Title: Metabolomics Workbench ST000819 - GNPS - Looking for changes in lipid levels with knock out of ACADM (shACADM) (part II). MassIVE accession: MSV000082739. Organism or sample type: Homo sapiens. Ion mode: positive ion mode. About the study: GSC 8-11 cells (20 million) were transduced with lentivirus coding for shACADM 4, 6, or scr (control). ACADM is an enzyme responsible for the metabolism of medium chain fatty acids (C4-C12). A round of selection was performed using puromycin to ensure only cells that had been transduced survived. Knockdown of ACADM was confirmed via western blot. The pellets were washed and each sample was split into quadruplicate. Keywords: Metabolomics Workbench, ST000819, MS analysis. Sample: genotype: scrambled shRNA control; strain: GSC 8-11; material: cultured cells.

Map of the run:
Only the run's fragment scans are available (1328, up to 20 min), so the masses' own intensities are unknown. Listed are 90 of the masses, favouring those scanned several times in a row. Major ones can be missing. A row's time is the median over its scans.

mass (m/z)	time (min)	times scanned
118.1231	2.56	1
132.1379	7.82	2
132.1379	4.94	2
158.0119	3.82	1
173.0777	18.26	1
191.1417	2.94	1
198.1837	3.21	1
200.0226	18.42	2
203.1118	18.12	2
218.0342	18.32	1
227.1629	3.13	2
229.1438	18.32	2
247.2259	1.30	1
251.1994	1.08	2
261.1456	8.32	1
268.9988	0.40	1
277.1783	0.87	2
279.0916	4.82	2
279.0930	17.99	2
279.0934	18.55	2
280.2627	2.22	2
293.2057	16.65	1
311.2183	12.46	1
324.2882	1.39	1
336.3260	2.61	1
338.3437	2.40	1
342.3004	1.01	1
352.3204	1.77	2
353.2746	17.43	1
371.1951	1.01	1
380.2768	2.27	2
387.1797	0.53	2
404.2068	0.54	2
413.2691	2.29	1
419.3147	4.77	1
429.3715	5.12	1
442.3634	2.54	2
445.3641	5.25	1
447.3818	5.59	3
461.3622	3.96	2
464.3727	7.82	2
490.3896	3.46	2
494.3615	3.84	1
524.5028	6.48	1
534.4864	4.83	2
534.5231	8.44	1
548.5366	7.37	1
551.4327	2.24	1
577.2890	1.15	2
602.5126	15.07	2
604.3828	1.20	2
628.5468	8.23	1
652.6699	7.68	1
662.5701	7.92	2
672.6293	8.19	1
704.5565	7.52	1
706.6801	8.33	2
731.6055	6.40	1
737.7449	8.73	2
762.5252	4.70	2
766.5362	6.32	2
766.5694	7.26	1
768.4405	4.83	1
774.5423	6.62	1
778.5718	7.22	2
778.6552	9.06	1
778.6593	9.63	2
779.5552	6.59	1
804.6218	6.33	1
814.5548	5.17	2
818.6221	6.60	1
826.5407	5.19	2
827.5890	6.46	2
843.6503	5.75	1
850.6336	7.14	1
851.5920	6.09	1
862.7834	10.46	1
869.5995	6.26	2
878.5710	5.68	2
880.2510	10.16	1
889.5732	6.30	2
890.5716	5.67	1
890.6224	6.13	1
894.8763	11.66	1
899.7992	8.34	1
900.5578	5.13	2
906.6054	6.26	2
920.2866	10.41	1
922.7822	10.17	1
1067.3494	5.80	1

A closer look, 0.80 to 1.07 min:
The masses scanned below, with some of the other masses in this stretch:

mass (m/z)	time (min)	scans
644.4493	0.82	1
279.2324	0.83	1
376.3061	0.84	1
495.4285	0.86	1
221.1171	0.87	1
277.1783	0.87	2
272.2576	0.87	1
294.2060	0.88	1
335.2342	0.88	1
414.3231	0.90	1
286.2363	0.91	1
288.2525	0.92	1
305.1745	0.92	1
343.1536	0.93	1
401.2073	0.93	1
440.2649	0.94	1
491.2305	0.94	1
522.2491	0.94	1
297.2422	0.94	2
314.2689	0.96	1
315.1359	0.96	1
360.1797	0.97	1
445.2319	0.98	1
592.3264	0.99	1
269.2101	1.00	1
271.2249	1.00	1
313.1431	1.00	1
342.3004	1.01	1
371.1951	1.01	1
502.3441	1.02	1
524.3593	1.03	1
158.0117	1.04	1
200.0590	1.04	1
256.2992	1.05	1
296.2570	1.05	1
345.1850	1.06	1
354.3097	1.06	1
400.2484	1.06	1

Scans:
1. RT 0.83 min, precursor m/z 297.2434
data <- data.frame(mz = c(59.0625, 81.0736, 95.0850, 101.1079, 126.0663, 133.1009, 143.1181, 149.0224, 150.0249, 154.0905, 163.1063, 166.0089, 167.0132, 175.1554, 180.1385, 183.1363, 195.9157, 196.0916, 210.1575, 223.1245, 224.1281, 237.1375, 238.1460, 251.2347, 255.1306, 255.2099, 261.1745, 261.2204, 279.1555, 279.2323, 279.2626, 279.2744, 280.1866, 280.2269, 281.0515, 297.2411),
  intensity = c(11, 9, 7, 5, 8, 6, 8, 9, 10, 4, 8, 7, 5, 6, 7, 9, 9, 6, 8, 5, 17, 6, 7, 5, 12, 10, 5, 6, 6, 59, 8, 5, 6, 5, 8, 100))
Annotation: Ion formula C18H33O3+; adduct and structure open. This scan alone may not settle the call.

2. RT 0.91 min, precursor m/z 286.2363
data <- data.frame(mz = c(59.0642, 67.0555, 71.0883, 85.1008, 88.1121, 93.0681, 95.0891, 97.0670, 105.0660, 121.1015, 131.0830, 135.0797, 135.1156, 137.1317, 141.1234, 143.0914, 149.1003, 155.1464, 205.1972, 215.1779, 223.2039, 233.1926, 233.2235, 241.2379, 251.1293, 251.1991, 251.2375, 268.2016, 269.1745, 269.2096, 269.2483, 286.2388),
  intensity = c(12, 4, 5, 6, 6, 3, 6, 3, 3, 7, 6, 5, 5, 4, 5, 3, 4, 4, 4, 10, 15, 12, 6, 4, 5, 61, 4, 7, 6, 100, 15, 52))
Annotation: Ion formula probably C16H32NO3+.
Peaks:
- 286.2388: C16H32NO3+ (precursor)
- 269.2096: C16H29O3+
- 251.1991: C16H27O2+
- 223.2039: C15H27O+
- 215.1779: C16H23+
- 135.1156: C10H15+
- 135.0797: C9H11O+
- 121.1015: C9H13+
- 88.1121: C5H14N+
- 85.1008: C6H13+
- 67.0555: C5H7+

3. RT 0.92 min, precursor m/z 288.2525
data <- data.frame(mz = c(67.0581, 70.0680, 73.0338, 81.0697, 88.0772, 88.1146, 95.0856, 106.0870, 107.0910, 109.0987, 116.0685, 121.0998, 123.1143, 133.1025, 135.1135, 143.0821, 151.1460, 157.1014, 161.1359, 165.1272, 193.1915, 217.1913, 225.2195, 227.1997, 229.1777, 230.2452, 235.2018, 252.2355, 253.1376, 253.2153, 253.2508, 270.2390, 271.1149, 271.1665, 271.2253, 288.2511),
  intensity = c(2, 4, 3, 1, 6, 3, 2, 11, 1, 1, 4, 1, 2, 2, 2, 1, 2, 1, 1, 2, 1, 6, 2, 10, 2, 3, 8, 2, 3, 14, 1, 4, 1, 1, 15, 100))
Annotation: Ion formula C16H34NO3+; adduct and structure open. This scan alone may not settle the call.

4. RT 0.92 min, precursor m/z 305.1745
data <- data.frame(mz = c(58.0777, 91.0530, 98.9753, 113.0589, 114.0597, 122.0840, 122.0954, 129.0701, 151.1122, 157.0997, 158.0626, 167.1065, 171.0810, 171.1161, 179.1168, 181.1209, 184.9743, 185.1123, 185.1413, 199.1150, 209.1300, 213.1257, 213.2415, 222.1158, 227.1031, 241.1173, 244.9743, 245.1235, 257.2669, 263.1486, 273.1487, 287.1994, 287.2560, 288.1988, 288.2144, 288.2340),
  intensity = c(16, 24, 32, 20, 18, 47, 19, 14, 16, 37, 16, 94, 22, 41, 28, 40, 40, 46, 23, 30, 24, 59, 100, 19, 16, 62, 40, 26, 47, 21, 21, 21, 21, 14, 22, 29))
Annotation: Ion formula probably C18H25O4+.

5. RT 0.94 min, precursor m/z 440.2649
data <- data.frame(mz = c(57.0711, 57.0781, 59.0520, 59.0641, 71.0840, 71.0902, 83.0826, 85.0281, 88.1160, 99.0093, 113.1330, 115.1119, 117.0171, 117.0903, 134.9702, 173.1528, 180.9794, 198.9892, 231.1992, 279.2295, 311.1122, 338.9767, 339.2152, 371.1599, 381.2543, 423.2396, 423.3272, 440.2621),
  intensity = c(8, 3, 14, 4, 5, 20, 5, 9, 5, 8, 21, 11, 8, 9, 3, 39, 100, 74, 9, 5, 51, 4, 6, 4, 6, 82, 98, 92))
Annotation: Likely Docusate, CCCCC(CC)COC(=O)CC(C(=O)OCC(CC)CCCC)S(=O)(=O)O or a close isomer (C20H38O7S, [M+NH4]+).
Ranked candidates for C20H38O7S [M+NH4]+:
- Docusate, CCCCC(CC)COC(=O)CC(C(=O)OCC(CC)CCCC)S(=O)(=O)O (39%)
- 1,4-dioctoxy-1,4-dioxobutane-2-sulfonic acid, CCCCCCCCOC(=O)CC(C(=O)OCCCCCCCC)S(=O)(=O)O (19%)
- 1,4-bis(2-methylheptoxy)-1,4-dioxobutane-2-sulfonic acid, CCCCCC(C)COC(=O)CC(C(=O)OCC(C)CCCCC)S(=O)(=O)O (8%)
- 1,4-di(octan-3-yloxy)-1,4-dioxobutane-2-sulfonic acid, CCCCCC(CC)OC(=O)CC(C(=O)OC(CC)CCCCC)S(=O)(=O)O (6%)
- 1,4-di(octan-2-yloxy)-1,4-dioxobutane-2-sulfonic acid, CCCCCCC(C)OC(=O)CC(C(=O)OC(C)CCCCCC)S(=O)(=O)O (6%)
- none of these (22%)
Peaks:
- 440.2621: C20H42NO7S+ (precursor)
- 423.2396: C20H39O7S+
- 339.2152: C19H31O5+
- 279.2295: C18H31O2+
- 198.9892: C4H7O7S+
- 180.9794: C4H5O6S+
- 173.1528: C10H21O2+
- 117.0903: C6H13O2+
- 117.0171: C4H5O4+
- 115.1119: C7H15O+
- 113.1330: C8H17+
- 85.0281: C4H5O2+
- 57.0711: C4H9+

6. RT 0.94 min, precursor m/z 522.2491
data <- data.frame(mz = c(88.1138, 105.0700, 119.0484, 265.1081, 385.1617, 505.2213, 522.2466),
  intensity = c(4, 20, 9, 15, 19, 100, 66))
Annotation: Losses from the precursor: NH3 to 505.2213. Small ions: 105.0700 C8H9+. Formula candidates: C25H41NNaO7S+, score 0.22. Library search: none.

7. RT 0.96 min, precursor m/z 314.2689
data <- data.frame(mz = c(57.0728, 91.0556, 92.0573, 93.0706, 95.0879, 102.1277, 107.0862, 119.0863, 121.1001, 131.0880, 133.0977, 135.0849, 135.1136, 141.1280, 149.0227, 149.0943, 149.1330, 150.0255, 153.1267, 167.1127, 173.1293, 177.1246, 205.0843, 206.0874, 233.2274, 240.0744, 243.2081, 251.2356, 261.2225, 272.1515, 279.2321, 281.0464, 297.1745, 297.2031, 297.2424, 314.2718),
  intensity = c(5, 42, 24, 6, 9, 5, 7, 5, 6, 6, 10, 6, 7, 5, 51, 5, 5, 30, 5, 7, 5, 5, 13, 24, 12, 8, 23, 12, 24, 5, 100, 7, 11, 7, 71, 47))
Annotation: Likely formula C18H32O3 ([M+NH4]+, ion C18H36NO3+). This scan alone may not settle the call.
Peaks:
- 314.2718: C18H36NO3+ (precursor)
- 297.2424: C18H33O3+
- 279.2321: C18H31O2+
- 261.2225: C18H29O+
- 251.2356: C17H31O+
- 233.2274: C17H29+
- 153.1267: C10H17O+
- 149.1330: C11H17+
- 141.1280: C9H17O+
- 121.1001: C9H13+
- 119.0863: C9H11+
- 107.0862: C8H11+
- 93.0706: C7H9+

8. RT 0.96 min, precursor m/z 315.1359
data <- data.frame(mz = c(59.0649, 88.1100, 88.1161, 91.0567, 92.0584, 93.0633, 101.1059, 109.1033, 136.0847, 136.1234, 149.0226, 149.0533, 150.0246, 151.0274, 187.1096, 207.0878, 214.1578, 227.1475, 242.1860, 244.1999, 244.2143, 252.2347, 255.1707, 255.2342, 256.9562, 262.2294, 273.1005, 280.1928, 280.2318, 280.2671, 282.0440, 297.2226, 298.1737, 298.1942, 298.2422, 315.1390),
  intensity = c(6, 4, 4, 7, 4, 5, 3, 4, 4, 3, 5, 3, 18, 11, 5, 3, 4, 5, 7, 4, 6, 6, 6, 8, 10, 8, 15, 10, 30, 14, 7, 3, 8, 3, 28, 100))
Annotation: Small ions: 101.1059 C5H13N2+. No confident formula. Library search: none.

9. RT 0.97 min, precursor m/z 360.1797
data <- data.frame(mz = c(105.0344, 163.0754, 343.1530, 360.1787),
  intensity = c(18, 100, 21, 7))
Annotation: Tentatively Di(propylene glycol) dibenzoate, CC(COCC(C)OC(=O)c1ccccc1)OC(=O)c1ccccc1 or a related isomer (C20H22O5, [M+NH4]+).
Ranked candidates for C20H22O5 [M+NH4]+:
- Di(propylene glycol) dibenzoate, CC(COCC(C)OC(=O)c1ccccc1)OC(=O)c1ccccc1 (40%)
- 3-(3-benzoyloxypropoxy)propyl benzoate, O=C(OCCCOCCCOC(=O)c1ccccc1)c1ccccc1 (8%)
- 2-(2-benzoyloxypropoxy)propyl benzoate, CC(COC(=O)c1ccccc1)OCC(C)OC(=O)c1ccccc1 (4%)
- 2-(1-benzoyloxypropan-2-yloxy)propyl benzoate, CC(COC(=O)c1ccccc1)OC(C)COC(=O)c1ccccc1 (3%)
- none of these (45%)
Peaks:
- 360.1787: C20H26NO5+ (precursor)
- 343.1530: C20H23O5+
- 163.0754: C10H11O2+
- 105.0344: C7H5O+

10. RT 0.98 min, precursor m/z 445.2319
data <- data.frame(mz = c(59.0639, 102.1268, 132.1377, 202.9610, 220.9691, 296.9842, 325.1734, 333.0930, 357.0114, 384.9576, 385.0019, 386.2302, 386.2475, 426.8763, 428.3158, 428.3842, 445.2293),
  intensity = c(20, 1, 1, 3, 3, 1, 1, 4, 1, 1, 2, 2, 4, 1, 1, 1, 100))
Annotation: Ion formula probably C24H33N2O6+. This ion alone may not settle the call.

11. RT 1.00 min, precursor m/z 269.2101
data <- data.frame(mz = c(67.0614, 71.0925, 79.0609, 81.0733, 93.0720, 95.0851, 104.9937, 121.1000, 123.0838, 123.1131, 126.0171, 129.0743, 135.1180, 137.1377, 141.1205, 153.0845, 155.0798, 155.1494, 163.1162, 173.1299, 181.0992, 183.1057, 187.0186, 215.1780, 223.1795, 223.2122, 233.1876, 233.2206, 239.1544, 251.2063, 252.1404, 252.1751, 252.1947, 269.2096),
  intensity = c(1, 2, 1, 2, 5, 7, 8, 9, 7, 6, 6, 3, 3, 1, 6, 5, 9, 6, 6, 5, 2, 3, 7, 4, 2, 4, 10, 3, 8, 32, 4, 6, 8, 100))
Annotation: Ion formula probably C16H29O3+.

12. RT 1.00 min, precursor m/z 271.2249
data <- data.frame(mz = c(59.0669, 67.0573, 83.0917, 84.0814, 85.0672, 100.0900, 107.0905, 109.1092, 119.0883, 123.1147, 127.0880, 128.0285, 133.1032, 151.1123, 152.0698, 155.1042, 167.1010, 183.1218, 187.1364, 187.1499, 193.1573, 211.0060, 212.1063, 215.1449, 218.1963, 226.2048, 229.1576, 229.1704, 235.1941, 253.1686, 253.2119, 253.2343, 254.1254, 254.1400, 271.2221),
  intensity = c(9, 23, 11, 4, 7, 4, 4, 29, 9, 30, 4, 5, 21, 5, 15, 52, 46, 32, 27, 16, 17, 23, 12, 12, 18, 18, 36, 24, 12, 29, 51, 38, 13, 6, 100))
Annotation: Ion formula probably C16H31O3+. This scan alone may not settle the call.

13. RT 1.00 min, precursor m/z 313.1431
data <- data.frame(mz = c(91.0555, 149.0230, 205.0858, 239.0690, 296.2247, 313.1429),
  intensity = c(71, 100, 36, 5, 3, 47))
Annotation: Likely Benzyl butyl phthalate, CCCCOC(=O)c1ccccc1C(=O)OCc1ccccc1 or a close isomer (C19H20O4, [M+H]+). Class: Benzene and substituted derivatives.
Ranked candidates for C19H20O4 [M+H]+:
- Benzyl butyl phthalate, CCCCOC(=O)c1ccccc1C(=O)OCc1ccccc1 (45%)
- none of these (55%)
Peaks:
- 313.1429: C19H21O4+ (precursor)
- 239.0690: C15H11O3+
- 205.0858: C12H13O3+
- 149.0230: C8H5O3+

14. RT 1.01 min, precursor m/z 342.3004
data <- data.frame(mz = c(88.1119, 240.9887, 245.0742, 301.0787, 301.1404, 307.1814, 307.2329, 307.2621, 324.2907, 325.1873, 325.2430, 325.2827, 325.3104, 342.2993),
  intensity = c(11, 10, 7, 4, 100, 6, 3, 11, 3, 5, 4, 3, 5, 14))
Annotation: Ion formula probably C20H40NO3+. Much of the strong signal is not assigned to this ion.

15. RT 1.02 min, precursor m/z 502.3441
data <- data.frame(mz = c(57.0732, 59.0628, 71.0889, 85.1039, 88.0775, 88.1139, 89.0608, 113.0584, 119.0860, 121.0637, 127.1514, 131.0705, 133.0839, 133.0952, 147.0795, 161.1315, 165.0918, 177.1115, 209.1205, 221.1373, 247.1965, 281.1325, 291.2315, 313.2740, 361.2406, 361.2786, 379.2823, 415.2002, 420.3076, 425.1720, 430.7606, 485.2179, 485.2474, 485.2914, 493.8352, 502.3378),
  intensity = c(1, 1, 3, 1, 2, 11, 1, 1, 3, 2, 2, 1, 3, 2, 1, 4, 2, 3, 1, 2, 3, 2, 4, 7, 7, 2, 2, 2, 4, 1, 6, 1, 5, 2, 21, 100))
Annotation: Small ions: 119.0860 C9H11+, 89.0608 C4H9O2+. No confident formula. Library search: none.

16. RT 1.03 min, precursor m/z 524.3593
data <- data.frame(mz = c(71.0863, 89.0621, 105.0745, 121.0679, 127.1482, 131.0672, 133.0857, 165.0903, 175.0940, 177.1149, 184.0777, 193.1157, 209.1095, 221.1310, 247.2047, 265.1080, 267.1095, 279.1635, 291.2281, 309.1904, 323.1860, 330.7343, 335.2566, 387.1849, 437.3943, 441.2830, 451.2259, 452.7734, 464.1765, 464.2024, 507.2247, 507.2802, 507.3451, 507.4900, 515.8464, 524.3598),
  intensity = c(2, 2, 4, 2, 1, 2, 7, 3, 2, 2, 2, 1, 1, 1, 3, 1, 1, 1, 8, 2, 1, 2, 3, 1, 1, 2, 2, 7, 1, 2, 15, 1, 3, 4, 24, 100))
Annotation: Small ions: 127.1482 C9H19+, 71.0863 C5H11+. No confident formula. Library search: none.

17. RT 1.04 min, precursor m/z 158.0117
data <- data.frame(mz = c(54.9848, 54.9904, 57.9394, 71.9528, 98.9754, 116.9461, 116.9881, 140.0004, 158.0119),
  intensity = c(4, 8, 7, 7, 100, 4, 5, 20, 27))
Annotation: Likely inorganic or metal-containing ion.

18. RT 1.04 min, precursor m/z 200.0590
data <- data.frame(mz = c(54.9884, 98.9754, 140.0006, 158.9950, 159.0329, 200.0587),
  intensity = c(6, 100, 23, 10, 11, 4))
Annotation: Probably not a sample metabolite as such: calcium adduct ion, CaC7H14NO3+.

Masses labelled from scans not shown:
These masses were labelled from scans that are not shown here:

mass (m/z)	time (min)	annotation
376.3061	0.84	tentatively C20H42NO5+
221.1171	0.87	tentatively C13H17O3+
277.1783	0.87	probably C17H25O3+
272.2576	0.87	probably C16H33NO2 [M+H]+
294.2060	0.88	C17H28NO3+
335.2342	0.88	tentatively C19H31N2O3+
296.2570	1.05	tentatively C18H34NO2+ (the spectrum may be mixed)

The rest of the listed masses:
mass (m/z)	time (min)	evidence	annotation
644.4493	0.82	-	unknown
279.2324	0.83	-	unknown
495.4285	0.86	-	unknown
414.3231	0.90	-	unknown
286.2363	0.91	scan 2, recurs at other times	tentatively C16H32NO3+ (perhaps background, or a peak's tail)
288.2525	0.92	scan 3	probably C16H34NO3+
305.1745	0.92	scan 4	tentatively C18H25O4+
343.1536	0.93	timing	probably [M+H]+ of the molecule that gives 360.1797 (tentatively Di(propylene glycol) dibenzoate or an isomer), usually a lab contaminant
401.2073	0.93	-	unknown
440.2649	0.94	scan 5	likely Docusate or an isomer, C20H38O7S [M+NH4]+, usually a lab contaminant
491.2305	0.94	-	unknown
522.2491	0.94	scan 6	unknown
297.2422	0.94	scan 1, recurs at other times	probably C18H33O3+ (perhaps background, or a peak's tail)
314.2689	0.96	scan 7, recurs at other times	probably C18H32O3 [M+NH4]+ (perhaps background, or a peak's tail)
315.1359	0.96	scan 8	unknown
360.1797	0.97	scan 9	tentatively Di(propylene glycol) dibenzoate or an isomer, C20H22O5 [M+NH4]+, usually a lab contaminant
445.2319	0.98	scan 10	tentatively C24H33N2O6+
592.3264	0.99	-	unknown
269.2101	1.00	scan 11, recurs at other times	tentatively C16H29O3+ (perhaps background, or a peak's tail)
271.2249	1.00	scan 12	tentatively C16H31O3+
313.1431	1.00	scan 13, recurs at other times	likely Benzyl butyl phthalate or an isomer, C19H20O4 [M+H]+, usually a lab contaminant (perhaps background, or a peak's tail)
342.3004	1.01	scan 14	tentatively C20H40NO3+ (the spectrum may be mixed)
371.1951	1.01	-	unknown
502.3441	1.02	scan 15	unknown
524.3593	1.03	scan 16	unknown
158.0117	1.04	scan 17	probably an inorganic or metal-containing ion
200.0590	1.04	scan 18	probably a calcium adduct ion
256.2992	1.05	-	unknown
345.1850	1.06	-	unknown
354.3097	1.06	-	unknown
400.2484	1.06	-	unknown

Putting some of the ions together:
- At 0.97 min, 2 masses probably come from one molecule, tentatively Di(propylene glycol) dibenzoate or an isomer (C20H22O5), usually a lab contaminant: 360.1797 [M+NH4]+ and 343.1536 [M+H]+.